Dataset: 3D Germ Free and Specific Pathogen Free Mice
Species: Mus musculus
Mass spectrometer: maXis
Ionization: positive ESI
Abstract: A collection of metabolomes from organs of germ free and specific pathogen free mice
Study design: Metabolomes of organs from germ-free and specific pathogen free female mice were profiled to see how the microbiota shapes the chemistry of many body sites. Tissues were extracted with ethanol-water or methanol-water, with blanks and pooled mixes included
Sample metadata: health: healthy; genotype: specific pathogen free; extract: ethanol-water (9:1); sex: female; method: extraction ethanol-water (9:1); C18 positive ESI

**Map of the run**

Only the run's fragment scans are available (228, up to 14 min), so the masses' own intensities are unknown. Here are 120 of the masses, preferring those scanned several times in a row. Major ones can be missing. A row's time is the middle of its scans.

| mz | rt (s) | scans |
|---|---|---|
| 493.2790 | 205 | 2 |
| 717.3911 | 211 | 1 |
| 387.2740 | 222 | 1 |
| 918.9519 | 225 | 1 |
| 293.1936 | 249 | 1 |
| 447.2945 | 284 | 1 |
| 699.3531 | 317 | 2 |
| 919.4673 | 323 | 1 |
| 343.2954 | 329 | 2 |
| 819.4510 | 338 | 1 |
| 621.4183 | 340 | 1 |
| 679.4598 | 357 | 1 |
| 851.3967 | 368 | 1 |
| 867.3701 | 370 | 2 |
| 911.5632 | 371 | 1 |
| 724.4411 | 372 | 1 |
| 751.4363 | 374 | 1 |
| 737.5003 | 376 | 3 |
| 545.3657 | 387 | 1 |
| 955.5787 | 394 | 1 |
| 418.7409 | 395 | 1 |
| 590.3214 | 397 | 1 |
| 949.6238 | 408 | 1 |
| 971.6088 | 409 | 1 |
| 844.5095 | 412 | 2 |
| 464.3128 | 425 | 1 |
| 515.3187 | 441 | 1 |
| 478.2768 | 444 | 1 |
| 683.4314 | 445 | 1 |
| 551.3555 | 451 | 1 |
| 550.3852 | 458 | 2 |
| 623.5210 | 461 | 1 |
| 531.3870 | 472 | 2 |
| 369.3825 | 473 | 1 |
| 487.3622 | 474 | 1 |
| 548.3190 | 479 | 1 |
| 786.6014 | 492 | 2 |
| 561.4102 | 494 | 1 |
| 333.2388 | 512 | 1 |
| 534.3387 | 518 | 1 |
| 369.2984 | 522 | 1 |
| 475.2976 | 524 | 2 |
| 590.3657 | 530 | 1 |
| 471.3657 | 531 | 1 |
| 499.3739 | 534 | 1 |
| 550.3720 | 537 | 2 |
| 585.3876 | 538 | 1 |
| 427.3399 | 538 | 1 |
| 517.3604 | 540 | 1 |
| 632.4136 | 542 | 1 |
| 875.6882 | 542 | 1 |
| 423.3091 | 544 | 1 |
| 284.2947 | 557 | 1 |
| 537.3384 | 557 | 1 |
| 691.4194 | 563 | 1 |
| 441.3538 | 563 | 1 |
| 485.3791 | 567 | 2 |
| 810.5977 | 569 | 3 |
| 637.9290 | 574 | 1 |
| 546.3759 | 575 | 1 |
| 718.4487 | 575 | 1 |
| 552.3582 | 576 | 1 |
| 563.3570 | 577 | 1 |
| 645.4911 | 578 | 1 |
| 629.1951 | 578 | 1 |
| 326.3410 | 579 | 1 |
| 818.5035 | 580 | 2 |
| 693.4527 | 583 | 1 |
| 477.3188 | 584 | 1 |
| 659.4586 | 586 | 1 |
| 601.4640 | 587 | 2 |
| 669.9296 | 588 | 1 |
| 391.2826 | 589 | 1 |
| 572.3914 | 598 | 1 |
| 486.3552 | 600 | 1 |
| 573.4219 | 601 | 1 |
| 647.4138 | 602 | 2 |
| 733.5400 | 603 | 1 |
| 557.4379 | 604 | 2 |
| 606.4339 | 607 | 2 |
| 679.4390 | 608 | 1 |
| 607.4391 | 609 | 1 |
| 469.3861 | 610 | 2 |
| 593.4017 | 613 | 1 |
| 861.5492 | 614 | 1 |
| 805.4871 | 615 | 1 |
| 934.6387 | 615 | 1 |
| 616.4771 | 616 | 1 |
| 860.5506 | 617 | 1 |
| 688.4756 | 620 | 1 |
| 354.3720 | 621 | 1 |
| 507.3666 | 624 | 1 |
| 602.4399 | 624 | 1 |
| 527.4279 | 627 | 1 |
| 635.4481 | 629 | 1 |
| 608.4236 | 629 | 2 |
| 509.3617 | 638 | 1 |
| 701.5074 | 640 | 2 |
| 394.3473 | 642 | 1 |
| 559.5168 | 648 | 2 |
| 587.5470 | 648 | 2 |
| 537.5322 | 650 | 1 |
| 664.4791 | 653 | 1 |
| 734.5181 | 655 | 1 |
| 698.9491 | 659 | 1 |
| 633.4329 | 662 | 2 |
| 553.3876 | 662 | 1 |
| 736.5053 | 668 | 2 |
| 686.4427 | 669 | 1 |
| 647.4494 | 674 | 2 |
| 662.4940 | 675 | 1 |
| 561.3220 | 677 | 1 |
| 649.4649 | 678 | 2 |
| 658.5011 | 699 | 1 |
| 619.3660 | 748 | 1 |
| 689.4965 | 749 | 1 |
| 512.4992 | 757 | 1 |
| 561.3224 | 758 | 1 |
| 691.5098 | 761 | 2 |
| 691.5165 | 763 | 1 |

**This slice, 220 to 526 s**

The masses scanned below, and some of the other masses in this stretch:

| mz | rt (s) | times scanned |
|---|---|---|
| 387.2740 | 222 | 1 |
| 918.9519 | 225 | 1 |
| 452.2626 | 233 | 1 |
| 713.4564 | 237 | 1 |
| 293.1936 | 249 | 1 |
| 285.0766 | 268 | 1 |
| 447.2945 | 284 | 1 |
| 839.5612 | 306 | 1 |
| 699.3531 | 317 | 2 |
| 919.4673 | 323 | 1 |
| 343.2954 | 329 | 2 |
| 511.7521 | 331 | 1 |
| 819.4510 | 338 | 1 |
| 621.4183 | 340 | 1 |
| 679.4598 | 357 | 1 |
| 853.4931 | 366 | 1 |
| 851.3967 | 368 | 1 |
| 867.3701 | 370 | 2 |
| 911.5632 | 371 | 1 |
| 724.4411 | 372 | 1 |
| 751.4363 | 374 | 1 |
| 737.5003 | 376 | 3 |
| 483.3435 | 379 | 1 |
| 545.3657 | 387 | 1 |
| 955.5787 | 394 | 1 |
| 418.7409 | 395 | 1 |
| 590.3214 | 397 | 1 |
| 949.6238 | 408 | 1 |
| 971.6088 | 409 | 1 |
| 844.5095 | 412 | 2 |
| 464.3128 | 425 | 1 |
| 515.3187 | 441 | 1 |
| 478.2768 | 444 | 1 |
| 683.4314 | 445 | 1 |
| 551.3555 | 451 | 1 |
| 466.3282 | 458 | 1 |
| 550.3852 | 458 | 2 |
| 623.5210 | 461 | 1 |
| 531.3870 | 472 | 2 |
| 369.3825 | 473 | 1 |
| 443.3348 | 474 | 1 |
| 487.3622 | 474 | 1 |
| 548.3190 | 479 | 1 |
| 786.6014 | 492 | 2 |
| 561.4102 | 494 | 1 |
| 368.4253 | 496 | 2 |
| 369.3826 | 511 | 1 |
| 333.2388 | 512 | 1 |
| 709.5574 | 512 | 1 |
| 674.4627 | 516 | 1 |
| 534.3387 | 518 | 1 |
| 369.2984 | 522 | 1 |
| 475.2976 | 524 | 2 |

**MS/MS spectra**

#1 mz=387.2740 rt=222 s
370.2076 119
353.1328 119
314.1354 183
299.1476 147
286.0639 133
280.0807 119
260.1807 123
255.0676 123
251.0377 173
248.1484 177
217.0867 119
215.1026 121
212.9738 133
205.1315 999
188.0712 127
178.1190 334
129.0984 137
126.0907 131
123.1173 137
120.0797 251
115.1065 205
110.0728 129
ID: Fragments with one fitting formula: 123.1173 C9H15+. No formula scored well. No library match.

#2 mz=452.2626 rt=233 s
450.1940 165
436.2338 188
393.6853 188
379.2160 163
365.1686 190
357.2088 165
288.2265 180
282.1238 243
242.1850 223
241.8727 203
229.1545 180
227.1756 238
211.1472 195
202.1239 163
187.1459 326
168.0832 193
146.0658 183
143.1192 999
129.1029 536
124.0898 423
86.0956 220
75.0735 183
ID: Fragments with one fitting formula: 129.1029 C6H13N2O+, 86.0956 C5H12N+. Often a marker: 86.0956 (leucine or isoleucine immonium); isomers are possible. No formula scored well. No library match.

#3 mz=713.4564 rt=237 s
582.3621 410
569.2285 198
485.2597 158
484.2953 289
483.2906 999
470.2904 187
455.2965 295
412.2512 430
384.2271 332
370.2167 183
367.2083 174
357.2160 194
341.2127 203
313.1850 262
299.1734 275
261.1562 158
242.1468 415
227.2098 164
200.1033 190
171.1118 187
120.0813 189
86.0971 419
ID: Fragments with one fitting formula: 120.0813 C8H10N+, 86.0971 C5H12N+. Often a marker: 120.0813 (phenylalanine immonium), 86.0971 (leucine or isoleucine immonium); isomers are possible. No formula scored well. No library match.

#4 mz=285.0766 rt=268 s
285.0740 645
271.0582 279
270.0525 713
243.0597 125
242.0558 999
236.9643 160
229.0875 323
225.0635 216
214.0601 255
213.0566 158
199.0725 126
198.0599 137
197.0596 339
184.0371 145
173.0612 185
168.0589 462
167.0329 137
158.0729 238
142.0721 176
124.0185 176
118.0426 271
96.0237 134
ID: Likely formula C16H12O5 ([M+H]+, ion C16H13O5+).

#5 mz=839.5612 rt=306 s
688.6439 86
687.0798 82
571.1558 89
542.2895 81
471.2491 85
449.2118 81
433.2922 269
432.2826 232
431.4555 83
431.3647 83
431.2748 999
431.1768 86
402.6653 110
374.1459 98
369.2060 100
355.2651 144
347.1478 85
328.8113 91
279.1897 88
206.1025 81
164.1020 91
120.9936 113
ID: Best ion formula, uncertain: C48H80NaO10+. Confidence 0.57.
Assigned peaks:
- 355.2651: C24H35O2+
- 369.2060: C23H29O4+

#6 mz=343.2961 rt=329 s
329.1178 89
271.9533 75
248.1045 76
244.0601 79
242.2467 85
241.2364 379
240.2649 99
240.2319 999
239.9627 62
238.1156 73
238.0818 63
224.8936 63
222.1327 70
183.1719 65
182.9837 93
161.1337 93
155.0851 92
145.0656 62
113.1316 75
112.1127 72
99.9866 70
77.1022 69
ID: Best ion formula, uncertain: C19H39N2O3+. Confidence 0.90.
Assigned peaks:
- 112.1127: C7H14N+
- 113.1316: C8H17+
- 145.0656: C10H9O+
- 155.0851: C12H11+
- 240.2319: C15H30NO+
- 242.2467: C15H32NO+

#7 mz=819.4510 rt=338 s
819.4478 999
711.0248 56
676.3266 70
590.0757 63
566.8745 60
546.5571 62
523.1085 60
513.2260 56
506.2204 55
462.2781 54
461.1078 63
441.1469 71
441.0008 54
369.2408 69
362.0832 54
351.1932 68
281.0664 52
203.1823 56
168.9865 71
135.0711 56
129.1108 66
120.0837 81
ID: Best ion formula, uncertain: C42H68NaO14+. A better scan would help confirm this.

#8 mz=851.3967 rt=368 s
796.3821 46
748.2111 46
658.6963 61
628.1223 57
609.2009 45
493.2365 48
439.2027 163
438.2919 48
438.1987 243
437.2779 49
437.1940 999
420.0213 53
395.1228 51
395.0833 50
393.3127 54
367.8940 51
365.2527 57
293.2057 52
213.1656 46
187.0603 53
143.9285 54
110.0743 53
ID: Best ion formula, uncertain: C48H60NaO12+. A better scan would help confirm this. Confidence 0.71.
Assigned peaks:
- 187.0603: C8H11O5+
- 365.2527: C18H37O7+
- 393.3127: C26H42NaO+
- 439.2027: C31H28NaO+

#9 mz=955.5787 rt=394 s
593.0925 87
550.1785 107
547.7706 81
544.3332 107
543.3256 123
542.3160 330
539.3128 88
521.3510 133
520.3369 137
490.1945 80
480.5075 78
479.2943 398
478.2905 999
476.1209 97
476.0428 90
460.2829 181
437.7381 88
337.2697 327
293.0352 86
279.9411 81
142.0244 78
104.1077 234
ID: Best ion formula, uncertain: C46H89N2O14P2+. A better scan would help confirm this. Confidence 0.81.
Assigned peaks:
- 104.1077: C5H14NO+
- 279.9411: C6H4NO8P2+
- 337.2697: C16H37N2O5+
- 543.3256: C27H47N2O9+
- 550.1785: C19H38NO13P2+

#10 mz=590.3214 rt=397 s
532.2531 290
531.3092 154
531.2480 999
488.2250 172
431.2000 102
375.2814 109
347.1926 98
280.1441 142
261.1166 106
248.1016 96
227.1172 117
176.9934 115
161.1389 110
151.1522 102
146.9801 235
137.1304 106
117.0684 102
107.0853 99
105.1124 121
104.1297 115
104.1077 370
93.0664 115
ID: Tentatively the lipid LPC 22:6 (C30H50NO7P, [M+Na]+). Confidence 0.54.
Assigned peaks:
- 104.1077: C5H14NO+
- 107.0853: C8H11+
- 176.9934: C3H7NaO5P+
- 248.1016: C8H20NNaO4P+
- 531.2480: C27H41NaO7P+ (C3H9N lost)

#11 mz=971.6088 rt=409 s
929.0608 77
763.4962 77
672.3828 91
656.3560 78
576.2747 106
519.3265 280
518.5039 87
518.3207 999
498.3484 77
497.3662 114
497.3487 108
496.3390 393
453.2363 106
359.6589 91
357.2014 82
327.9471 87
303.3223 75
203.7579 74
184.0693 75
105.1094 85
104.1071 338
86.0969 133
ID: Fragments with one fitting formula: 104.1071 C5H14NO+, 86.0969 C5H12N+. Often a marker: 104.1071 (choline); isomers are possible. No formula scored well. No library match.

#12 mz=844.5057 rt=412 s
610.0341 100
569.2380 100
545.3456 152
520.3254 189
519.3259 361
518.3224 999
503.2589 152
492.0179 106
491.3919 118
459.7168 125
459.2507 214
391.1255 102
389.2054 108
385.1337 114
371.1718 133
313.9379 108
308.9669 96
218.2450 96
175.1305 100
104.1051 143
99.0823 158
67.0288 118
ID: Fragments with one fitting formula: 67.0288 C3H3N2+. No formula scored well. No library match.

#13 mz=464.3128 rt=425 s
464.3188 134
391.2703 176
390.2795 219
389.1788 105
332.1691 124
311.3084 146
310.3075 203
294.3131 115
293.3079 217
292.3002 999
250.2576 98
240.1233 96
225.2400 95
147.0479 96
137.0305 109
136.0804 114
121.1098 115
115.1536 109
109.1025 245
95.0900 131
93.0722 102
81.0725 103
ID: Tentatively the lipid LPE O-18:2 (C23H46NO6P, [M+H]+).

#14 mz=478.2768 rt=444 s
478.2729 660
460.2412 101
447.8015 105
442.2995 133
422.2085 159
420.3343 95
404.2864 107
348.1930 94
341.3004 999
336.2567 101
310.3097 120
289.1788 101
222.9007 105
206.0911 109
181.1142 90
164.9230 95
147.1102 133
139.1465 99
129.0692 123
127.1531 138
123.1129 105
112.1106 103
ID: Precursor loses HCl to 442.2995. Fragments with one fitting formula: 129.0692 C10H9+. No formula scored well. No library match.

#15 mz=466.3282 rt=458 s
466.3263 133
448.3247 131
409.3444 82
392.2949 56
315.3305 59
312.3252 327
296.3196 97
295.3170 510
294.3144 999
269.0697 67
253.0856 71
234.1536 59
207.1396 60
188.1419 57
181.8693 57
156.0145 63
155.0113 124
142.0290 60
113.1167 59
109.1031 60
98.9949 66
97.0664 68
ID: Tentatively the lipid LPE O-18:1 (C23H48NO6P, [M+H]+). Confidence 0.57.
Assigned peaks:
- 155.0113: C3H8O5P+
- 294.3144: C20H40N+
- 312.3252: C20H42NO+
- 466.3263: C23H49NO6P+ precursor

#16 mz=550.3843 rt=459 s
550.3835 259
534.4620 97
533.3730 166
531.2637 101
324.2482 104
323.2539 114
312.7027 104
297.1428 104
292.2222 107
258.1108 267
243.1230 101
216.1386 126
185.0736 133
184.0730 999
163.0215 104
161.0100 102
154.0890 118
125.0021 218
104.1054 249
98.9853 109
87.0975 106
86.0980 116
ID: Tentatively the lipid LPC 20:1 or its isomer PC O-20:1 (C28H56NO7P, [M+H]+).

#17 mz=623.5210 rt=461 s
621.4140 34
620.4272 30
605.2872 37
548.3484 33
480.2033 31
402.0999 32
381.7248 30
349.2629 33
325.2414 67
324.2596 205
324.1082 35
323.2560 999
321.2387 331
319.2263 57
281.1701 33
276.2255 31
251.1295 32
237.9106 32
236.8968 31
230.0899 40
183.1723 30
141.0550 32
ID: Composition C36H72NaO6+; not identified further. A better scan would help confirm this. Confidence 0.92.
Assigned peaks:
- 321.2387: C18H34NaO3+
- 323.2560: C18H36NaO3+

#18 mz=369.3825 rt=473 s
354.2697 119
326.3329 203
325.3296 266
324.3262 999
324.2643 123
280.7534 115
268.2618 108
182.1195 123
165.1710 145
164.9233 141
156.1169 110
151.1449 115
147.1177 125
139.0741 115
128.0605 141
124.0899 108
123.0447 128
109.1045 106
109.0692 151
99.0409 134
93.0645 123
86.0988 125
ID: Best ion formula, uncertain: C23H49N2O+. Some main peaks are unassigned, so the spectrum may be mixed.

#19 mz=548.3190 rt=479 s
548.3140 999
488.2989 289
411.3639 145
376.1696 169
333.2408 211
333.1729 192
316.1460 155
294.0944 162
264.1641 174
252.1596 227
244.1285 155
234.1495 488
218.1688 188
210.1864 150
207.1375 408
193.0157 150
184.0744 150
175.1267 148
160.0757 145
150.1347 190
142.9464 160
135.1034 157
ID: Precursor loses C2H4O2 to 488.2989. No formula scored well. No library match.

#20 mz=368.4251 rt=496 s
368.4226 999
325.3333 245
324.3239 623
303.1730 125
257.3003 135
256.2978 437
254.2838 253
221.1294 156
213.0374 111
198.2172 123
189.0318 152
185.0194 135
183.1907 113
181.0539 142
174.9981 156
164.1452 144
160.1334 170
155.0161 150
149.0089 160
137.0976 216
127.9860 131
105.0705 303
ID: Best ion formula, uncertain: C25H54N+. Some main peaks are unassigned, so the spectrum may be mixed.

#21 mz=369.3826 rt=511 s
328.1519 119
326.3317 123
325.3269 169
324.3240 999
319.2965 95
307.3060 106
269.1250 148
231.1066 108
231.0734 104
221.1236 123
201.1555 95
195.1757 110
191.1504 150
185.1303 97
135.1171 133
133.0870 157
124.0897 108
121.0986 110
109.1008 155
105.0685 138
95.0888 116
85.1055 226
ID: Best ion formula, uncertain: C23H49N2O+.

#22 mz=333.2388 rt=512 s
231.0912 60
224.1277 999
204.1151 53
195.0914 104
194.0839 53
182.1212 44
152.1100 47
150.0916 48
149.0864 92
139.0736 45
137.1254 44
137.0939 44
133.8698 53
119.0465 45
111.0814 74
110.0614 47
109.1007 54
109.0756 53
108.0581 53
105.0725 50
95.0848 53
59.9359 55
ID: Fragments with one fitting formula: 111.0814 C7H11O+, 109.1007 C8H13+, 109.0756 C6H9N2+, 95.0848 C7H11+. No formula scored well. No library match.

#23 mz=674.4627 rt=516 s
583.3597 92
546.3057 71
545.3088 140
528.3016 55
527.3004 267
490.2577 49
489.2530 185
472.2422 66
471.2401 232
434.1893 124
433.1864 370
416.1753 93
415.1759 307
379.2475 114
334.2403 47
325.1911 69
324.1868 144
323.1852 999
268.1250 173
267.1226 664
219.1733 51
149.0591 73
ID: Likely CC(C)(C)c1cc(CCC(=O)OCC(CO)(CO)COC(=O)CCc2cc(C(C)(C)C)c(O)c(C(C)(C)C)c2)cc(C(C)(C)C)c1O (C39H60O8, [M+NH4]+). Confidence 0.77.
Candidates for C39H60O8 [M+NH4]+, with the chance of each:
- CC(C)(C)c1cc(CCC(=O)OCC(CO)(CO)COC(=O)CCc2cc(C(C)(C)C)c(O)c(C(C)(C)C)c2)cc(C(C)(C)C)c1O (77%)
- other (23%)
Assigned peaks:
- 149.0591: C9H9O2+
- 219.1733: C15H23O+ (piece *Cc1cc(C(C)(C)C)c(O)c(C(C)(C)C)c1)
- 267.1226: C14H19O5+
- 323.1852: C18H27O5+
- 379.2475: C22H35O5+
- 433.1864: C23H29O8+
- 545.3088: C31H45O8+
- 546.3057: C30H44NO8+

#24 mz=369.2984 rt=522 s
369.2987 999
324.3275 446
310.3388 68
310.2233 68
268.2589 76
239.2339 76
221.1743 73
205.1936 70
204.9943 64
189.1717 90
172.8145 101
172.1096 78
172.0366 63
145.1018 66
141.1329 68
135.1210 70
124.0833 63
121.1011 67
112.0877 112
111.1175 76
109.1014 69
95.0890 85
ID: Fragments with one fitting formula: 145.1018 C11H13+, 121.1011 C9H13+, 111.1175 C8H15+, 109.1014 C8H13+. No formula scored well. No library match.

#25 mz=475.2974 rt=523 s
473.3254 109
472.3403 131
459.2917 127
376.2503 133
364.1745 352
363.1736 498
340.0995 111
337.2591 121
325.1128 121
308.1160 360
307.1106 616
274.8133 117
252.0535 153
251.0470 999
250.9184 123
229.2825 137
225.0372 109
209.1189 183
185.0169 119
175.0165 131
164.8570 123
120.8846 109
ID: Likely formula C28H43O4P ([M+H]+, ion C28H44O4P+).

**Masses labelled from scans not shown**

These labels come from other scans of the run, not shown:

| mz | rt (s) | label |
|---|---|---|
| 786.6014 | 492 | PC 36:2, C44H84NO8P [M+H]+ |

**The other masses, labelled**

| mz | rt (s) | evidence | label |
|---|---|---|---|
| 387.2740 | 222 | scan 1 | unlabelled |
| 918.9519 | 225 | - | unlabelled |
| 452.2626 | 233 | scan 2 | unlabelled |
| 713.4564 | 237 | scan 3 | unlabelled |
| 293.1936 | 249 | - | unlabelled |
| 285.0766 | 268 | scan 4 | probably C16H12O5 [M+H]+ |
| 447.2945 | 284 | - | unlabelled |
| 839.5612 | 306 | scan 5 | tentatively C48H80NaO10+ |
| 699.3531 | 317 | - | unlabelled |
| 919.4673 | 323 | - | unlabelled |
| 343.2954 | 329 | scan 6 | tentatively C19H39N2O3+ |
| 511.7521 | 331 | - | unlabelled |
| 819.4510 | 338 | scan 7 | tentatively C42H68NaO14+ |
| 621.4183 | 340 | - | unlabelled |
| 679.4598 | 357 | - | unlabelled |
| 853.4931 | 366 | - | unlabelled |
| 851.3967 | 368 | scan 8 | tentatively C48H60NaO12+ |
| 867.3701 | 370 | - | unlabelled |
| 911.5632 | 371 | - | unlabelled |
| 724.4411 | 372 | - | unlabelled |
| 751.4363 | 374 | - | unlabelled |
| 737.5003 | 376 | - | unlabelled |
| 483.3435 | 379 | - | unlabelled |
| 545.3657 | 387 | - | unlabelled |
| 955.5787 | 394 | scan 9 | tentatively C46H89N2O14P2+ |
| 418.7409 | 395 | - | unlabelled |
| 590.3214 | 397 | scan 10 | tentatively LPC 22:6, C30H50NO7P [M+Na]+ |
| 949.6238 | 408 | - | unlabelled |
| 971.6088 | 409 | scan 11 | unlabelled |
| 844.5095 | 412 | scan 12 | unlabelled |
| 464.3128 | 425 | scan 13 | tentatively LPE O-18:2, C23H46NO6P [M+H]+ |
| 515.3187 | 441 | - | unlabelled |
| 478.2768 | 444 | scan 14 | unlabelled |
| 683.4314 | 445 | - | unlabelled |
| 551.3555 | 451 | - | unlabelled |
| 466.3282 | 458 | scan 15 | tentatively LPE O-18:1, C23H48NO6P [M+H]+ |
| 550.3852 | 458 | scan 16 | tentatively LPC 20:1 or its isomer PC O-20:1, C28H56NO7P [M+H]+ |
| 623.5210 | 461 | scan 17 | probably C36H72NaO6+ |
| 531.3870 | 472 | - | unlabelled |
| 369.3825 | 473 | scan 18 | tentatively C23H49N2O+ (the spectrum may be mixed) |
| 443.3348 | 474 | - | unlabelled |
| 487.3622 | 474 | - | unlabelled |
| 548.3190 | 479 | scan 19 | unlabelled |
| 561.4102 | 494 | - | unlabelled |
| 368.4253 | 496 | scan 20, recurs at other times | tentatively C25H54N+ (the spectrum may be mixed) (perhaps background, or a peak's tail) |
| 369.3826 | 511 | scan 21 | tentatively C23H49N2O+ |
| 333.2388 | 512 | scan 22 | unlabelled |
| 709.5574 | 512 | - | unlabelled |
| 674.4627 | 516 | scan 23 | likely CC(C)(C)c1cc(CCC(=O)OCC(CO)(CO)COC(=O)CCc2cc(C(C)(C)C)c(O)c(C(C)(C)C)c2)cc(C(C)(C)C)c1O, C39H60O8 [M+NH4]+, usually a lab contaminant |
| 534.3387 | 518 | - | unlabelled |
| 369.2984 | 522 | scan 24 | unlabelled |
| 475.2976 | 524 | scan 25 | probably C28H43O4P [M+H]+ |